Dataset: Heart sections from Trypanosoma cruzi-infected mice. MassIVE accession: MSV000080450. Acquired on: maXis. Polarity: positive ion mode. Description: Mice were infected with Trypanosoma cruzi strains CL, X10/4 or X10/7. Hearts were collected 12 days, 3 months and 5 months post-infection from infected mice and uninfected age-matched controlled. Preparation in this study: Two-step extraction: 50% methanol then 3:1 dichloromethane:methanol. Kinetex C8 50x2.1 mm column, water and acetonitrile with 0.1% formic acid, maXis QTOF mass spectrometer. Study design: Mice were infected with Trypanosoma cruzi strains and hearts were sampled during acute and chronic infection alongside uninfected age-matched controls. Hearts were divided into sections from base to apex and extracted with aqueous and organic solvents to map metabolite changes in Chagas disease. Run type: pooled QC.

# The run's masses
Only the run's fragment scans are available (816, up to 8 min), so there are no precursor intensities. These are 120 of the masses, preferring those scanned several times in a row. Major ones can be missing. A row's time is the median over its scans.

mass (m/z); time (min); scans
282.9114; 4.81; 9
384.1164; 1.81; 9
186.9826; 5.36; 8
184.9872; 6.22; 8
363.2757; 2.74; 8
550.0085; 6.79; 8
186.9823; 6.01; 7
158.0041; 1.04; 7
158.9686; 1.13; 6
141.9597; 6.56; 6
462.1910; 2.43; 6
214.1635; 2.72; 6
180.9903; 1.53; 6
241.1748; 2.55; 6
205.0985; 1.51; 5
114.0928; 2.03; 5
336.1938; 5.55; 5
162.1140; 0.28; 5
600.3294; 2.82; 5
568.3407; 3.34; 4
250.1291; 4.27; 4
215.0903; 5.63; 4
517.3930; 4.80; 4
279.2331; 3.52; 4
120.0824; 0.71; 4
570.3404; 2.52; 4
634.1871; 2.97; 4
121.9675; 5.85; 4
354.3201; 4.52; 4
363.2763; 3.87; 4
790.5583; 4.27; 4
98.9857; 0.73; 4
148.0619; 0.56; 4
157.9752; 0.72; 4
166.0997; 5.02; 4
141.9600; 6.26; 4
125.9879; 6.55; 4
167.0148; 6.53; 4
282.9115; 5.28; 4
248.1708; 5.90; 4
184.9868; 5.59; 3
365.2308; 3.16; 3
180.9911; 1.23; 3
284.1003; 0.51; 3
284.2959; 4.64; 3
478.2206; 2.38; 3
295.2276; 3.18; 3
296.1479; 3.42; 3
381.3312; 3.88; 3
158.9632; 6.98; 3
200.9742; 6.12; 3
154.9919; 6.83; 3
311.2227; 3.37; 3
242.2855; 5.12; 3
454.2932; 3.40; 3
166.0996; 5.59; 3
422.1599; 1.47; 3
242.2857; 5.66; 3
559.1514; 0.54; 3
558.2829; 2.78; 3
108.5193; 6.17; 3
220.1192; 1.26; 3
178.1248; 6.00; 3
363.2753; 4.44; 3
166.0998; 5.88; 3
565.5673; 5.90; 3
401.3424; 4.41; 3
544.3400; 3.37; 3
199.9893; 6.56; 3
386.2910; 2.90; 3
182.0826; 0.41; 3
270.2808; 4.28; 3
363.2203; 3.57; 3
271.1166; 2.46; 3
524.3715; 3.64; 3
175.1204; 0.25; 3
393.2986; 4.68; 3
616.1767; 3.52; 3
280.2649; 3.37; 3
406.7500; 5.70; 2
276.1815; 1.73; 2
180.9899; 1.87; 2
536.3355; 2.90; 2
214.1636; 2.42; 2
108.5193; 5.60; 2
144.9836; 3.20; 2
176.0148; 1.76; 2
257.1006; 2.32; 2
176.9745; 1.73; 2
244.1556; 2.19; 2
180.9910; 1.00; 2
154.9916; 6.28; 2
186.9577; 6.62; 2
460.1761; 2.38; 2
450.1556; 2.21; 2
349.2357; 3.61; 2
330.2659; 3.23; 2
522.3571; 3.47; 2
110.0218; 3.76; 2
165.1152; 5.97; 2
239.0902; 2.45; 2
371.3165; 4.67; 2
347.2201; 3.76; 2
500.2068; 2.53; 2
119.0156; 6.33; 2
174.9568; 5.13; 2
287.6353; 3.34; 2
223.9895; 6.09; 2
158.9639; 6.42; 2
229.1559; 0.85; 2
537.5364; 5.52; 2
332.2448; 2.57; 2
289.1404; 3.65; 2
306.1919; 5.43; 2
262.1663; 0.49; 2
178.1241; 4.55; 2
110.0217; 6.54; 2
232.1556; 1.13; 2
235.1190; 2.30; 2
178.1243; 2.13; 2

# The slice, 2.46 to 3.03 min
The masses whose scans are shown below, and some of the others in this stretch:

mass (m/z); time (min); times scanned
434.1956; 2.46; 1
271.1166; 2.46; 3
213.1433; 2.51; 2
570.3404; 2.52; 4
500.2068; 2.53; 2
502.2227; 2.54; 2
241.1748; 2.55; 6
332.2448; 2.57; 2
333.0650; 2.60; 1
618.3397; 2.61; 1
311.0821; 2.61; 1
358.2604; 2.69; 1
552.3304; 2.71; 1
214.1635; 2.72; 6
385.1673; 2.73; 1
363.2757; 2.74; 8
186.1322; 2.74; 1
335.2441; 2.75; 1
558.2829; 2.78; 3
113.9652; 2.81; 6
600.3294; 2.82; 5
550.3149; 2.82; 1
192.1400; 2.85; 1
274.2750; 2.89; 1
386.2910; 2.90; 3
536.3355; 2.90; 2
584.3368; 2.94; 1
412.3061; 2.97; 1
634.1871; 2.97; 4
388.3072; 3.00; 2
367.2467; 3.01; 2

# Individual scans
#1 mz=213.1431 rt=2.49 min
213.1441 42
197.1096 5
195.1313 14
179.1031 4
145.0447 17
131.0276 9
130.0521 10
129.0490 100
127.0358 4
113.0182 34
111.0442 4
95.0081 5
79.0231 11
Ranked ion formulas (unconfirmed): C11H21N2S+ 0.13. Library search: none.

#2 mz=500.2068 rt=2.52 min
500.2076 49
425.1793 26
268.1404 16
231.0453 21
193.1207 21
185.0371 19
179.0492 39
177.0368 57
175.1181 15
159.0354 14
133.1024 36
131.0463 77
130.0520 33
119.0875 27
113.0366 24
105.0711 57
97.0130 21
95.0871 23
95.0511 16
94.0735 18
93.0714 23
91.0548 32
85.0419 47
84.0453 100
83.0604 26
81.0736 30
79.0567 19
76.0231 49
Neutral losses: C2H5NO2 to 425.1793. Small ions: 95.0871 C7H11+, 93.0714 C7H9+, 85.0419 C3H5N2O+, 79.0567 C6H7+. No formula scored well. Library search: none.

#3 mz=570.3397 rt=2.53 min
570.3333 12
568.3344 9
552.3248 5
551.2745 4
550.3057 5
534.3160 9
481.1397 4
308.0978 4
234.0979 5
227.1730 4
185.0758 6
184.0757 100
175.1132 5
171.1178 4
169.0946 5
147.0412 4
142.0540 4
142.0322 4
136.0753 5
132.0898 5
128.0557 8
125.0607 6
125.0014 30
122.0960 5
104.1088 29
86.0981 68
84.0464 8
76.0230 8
Small ions: 104.1088 C5H14NO+, 86.0981 C5H12N+, 84.0464 C4H6NO+. No formula scored well. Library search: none.

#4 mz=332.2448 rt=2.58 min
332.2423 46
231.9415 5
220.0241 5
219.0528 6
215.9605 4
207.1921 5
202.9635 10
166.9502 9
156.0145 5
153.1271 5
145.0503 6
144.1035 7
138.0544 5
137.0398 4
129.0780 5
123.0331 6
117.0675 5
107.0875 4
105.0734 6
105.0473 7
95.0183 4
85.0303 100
Fragments are those of a acylcarnitine. Mass fits CAR 10:0;O, C17H33NO5, as [M+H]+. Only the carbons, unsaturation and extra oxygens of the chain are known.
Peak assignments:
85.0303 C4H5O2+
107.0875 C8H11+
144.1035 C7H14NO2+
145.0503 C6H9O4+
153.1271 C10H17O+

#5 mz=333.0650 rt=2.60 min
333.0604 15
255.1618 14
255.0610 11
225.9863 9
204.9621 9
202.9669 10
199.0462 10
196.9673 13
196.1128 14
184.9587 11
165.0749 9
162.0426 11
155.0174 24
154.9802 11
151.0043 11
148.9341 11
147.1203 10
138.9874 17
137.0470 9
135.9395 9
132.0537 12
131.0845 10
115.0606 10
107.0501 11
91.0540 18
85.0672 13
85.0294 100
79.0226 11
[M+Na]+ of C12H14N4O4S, probably Sulfadimethoxine, COc1cc(NS(=O)(=O)c2ccc(N)cc2)nc(OC)n1. Estimated probability 0.74. Likely class: Benzene and substituted derivatives. Another ion of the same compound would help confirm this.
Peak assignments:
79.0226 C2H7OS+
85.0294 C4H5O2+
85.0672 C5H9O+
107.0501 C7H7O+
132.0537 C5H7N3Na+
137.0470 C5H5N4O+

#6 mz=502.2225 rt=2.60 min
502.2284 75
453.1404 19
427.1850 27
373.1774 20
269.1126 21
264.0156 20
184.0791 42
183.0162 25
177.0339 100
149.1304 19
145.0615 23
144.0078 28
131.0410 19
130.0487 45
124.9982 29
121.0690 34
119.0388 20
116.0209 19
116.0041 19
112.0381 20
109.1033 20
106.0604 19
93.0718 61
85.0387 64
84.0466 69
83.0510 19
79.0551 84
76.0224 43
C22H36N3O8S+; most likely C22H35N3O8S as [M+H]+. No structure assigned. Estimated probability 0.76. Likely class: Carboxylic acids and derivatives. This scan alone may not settle the call.
Peak assignments:
76.0224 C2H6NS+
79.0551 C6H7+
83.0510 C5H7O+
84.0466 C4H6NO+
85.0387 C3H5N2O+
93.0718 C7H9+
109.1033 C8H13+
121.0690 C5H13OS+
124.9982 C4HN2O3+
145.0615 C5H9N2O3+
149.1304 C6H17N2O2+
183.0162 C4H7O8+
373.1774 C20H25N2O5+
427.1850 C21H31O7S+
502.2284 C22H36N3O8S+ (precursor)

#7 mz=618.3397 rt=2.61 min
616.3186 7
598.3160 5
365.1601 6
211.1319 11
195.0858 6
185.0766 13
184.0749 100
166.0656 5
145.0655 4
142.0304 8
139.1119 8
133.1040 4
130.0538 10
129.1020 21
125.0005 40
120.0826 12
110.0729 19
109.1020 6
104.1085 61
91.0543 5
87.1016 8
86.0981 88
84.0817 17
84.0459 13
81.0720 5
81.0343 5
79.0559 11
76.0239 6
Ion formula probably C30H53NO10P+. This scan alone may not settle the call. Estimated probability 0.72.
Peak assignments:
79.0559 C6H7+
81.0343 C5H5O+
81.0720 C6H9+
84.0459 C4H6NO+
84.0817 C5H10N+
86.0981 C5H12N+
91.0543 C7H7+
104.1085 C5H14NO+
109.1020 C8H13+
120.0826 C8H10N+
125.0005 C2H6O4P+
133.1040 C10H13+
139.1119 C9H15O+
145.0655 C10H9O+
184.0749 C5H15NO4P+

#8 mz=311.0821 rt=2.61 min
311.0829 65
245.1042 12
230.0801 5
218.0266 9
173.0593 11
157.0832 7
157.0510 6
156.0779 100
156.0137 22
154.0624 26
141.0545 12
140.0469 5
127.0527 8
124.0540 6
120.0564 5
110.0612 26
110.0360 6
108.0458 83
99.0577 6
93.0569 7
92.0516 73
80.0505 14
Comes out with scan 5, and the two masses fit one molecule, C12H14N4O4S, as [M+Na]+ there and [M+H]+ here. [M+H]+ of Sulfadimethoxine (C12H14N4O4S); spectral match. COc1cc(NS(=O)(=O)c2ccc(N)cc2)nc(OC)n1 A positional isomer or stereoisomer could give the same spectrum. Class: Benzenoids / Benzene and substituted derivatives.
Peak assignments:
92.0516 C6H6N+ from *c1ccc(N)cc1
99.0577 C4H7N2O+
108.0458 C6H6NO+
110.0612 C6H8NO+
127.0527 C5H7N2O2+
140.0469 C5H6N3O2+
154.0624 C6H8N3O2+ from *Nc1cc(OC)nc(OC)n1
156.0137 C6H6NO2S+ from *S(=O)(=O)c1ccc(N)cc1
156.0779 C6H10N3O2+ from *Nc1cc(OC)nc(OC)n1
245.1042 C12H13N4O2+
311.0829 C12H15N4O4S+ (precursor)

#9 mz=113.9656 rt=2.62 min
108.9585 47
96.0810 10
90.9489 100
Likely iron adduct ion: FeC2H4NO+. This scan alone may not settle the call. Estimated probability 0.94.

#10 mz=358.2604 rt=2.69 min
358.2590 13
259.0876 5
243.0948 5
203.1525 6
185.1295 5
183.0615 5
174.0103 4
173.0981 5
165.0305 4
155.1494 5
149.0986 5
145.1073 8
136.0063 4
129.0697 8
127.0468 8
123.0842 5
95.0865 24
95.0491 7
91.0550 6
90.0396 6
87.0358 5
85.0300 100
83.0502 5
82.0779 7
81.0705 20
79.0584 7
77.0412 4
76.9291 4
Ion formula probably C19H36NO5+. Estimated probability 0.78.
Peak assignments:
77.0412 C6H5+
81.0705 C6H9+
83.0502 C5H7O+
85.0300 C4H5O2+
91.0550 C7H7+
95.0491 C6H7O+
95.0865 C7H11+
129.0697 C10H9+
149.0986 C10H13O+
173.0981 C12H13O+
358.2590 C19H36NO5+ (precursor)

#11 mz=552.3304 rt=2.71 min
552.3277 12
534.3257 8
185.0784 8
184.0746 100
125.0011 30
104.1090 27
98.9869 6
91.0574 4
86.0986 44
A weak lead: PC 18:1;O, C26H50NO9P, [M+H]+. Estimated probability 0.75.
Peak assignments:
86.0986 C5H12N+
98.9869 H4O4P+
104.1090 C5H14NO+
125.0011 C2H6O4P+
184.0746 C5H15NO4P+
534.3257 C26H49NO8P+

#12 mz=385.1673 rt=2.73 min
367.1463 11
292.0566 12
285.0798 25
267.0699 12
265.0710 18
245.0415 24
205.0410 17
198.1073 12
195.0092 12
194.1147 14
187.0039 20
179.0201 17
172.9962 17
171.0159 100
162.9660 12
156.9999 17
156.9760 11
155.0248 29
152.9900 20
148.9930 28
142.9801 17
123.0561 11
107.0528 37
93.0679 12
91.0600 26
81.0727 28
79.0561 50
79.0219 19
Small ions: 79.0561 C6H7+. No formula scored well. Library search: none.

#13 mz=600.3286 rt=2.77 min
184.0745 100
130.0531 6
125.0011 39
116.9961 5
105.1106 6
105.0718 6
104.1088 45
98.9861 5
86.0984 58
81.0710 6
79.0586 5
C30H51NO9P+; most likely C30H50NO9P as [M+H]+. No structure assigned. Estimated probability 0.70. Likely class: Glycerophospholipids.
Peak assignments:
81.0710 C6H9+
86.0984 C5H12N+
98.9861 H4O4P+
104.1088 C5H14NO+
105.0718 C8H9+
125.0011 C2H6O4P+
184.0745 C5H15NO4P+

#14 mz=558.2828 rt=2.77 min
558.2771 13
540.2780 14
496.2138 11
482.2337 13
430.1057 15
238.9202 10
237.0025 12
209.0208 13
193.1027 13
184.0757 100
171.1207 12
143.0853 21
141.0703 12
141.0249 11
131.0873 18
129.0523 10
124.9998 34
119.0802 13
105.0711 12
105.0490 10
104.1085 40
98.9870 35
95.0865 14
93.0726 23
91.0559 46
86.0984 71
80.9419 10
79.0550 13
Neutral losses: H2O to 540.2780. Small ions: 104.1085 C5H14NO+, 93.0726 C7H9+, 86.0984 C5H12N+. Ranked ion formulas (unconfirmed): C27H45NO9P+ 0.16. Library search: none.

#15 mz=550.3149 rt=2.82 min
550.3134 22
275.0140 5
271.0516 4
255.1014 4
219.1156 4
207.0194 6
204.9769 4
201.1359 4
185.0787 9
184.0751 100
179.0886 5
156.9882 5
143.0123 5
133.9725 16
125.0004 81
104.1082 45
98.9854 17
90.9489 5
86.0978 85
The ion is C26H49NO9P+. Estimated probability 0.93. Likely class: Glycerophospholipids.
Peak assignments:
86.0978 C5H12N+
98.9854 H4O4P+
104.1082 C5H14NO+
125.0004 C2H6O4P+
133.9725 C2NO6+
179.0886 C14H11+
184.0751 C5H15NO4P+
204.9769 C2H6O9P+
219.1156 C10H20O3P+
271.0516 C15H12O3P+
550.3134 C26H49NO9P+ (precursor)

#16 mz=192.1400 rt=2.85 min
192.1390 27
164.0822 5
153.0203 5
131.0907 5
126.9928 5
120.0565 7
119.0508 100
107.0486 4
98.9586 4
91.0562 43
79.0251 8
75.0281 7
The ion is C12H18NO+. Estimated probability 0.95. Likely class: Benzene and substituted derivatives.
Peak assignments:
91.0562 C7H7+
107.0486 C7H7O+
119.0508 C8H7O+
192.1390 C12H18NO+ (precursor)

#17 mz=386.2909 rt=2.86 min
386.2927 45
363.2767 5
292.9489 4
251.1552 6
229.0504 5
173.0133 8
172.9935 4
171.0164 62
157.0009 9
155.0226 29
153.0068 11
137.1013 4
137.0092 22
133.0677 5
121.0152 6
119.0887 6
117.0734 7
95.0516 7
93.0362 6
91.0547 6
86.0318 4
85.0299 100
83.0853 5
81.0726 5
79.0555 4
Ion formula probably C21H40NO5+. This scan alone may not settle the call.

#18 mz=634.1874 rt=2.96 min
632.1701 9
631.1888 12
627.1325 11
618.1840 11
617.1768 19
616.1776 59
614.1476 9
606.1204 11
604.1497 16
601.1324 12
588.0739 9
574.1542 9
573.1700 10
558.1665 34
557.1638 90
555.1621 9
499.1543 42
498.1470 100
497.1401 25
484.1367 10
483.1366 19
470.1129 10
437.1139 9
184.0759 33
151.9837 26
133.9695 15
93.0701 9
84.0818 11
Level 4: C25H30F3N5O9S | [M+H]+.
Peak assignments:
84.0818 C5H10N+
574.1542 C24H27F3N3O8S+
616.1776 C25H29F3N5O8S+

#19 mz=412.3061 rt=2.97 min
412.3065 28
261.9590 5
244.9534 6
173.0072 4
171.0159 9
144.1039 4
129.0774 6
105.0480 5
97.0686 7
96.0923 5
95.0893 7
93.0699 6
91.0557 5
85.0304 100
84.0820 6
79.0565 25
Level 3: CAR 16:2;O | C23H41NO5 | [M+H]+. Only the carbons, unsaturation and extra oxygens of the chain are known.
Peak assignments:
79.0565 C6H7+
84.0820 C5H10N+
85.0304 C4H5O2+
91.0557 C7H7+
93.0699 C7H9+
144.1039 C7H14NO2+
412.3065 C23H42NO5+ (precursor)

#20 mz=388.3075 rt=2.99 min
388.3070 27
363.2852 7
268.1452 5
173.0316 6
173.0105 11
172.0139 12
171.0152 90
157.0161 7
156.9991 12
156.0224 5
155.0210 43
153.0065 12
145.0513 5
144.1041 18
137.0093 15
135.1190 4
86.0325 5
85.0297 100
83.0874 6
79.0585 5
Level 3: CAR 14:0;O | C21H41NO5 | [M+H]+.
Peak assignments:
83.0874 C6H11+
85.0297 C4H5O2+
135.1190 C10H15+
144.1041 C7H14NO2+
145.0513 C6H9O4+
388.3070 C21H42NO5+ (precursor)

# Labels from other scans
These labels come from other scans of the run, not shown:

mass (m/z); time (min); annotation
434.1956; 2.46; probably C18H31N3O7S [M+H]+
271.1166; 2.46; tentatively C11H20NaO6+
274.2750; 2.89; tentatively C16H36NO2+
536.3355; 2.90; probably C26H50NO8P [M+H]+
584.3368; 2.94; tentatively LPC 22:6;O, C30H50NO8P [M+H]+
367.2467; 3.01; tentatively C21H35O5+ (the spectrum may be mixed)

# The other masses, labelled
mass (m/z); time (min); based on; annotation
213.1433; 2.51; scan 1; unknown
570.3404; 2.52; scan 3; unknown
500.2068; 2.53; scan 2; unknown
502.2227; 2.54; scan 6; probably C22H35N3O8S [M+H]+
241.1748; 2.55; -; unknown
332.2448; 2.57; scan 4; CAR 10:0;O, C17H33NO5 [M+H]+
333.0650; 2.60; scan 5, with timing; probably [M+Na]+ of the molecule that gives 311.0821 (putatively Sulfadimethoxine), often an added standard
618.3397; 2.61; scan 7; tentatively C30H53NO10P+
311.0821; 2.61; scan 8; putatively Sulfadimethoxine, C12H14N4O4S [M+H]+, often an added standard
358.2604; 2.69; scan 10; tentatively C19H36NO5+
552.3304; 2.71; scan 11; tentatively PC 18:1;O, C26H50NO9P [M+H]+
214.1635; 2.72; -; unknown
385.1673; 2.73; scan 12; unknown
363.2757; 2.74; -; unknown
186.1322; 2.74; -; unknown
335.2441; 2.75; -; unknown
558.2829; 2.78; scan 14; unknown
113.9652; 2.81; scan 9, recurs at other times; probably an iron adduct ion (perhaps background, or a peak's tail)
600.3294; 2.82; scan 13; probably C30H50NO9P [M+H]+
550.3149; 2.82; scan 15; C26H49NO9P+
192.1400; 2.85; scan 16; C12H18NO+
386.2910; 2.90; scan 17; tentatively C21H40NO5+
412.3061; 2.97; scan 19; CAR 16:2;O, C23H41NO5 [M+H]+
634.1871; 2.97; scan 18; probably C25H30F3N5O9S [M+H]+
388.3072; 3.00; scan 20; CAR 14:0;O, C21H41NO5 [M+H]+

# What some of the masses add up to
- At 2.61 min, 2 masses probably come from one molecule, putatively Sulfadimethoxine (C12H14N4O4S), often an added standard: 311.0821 [M+H]+ and 333.0650 [M+Na]+.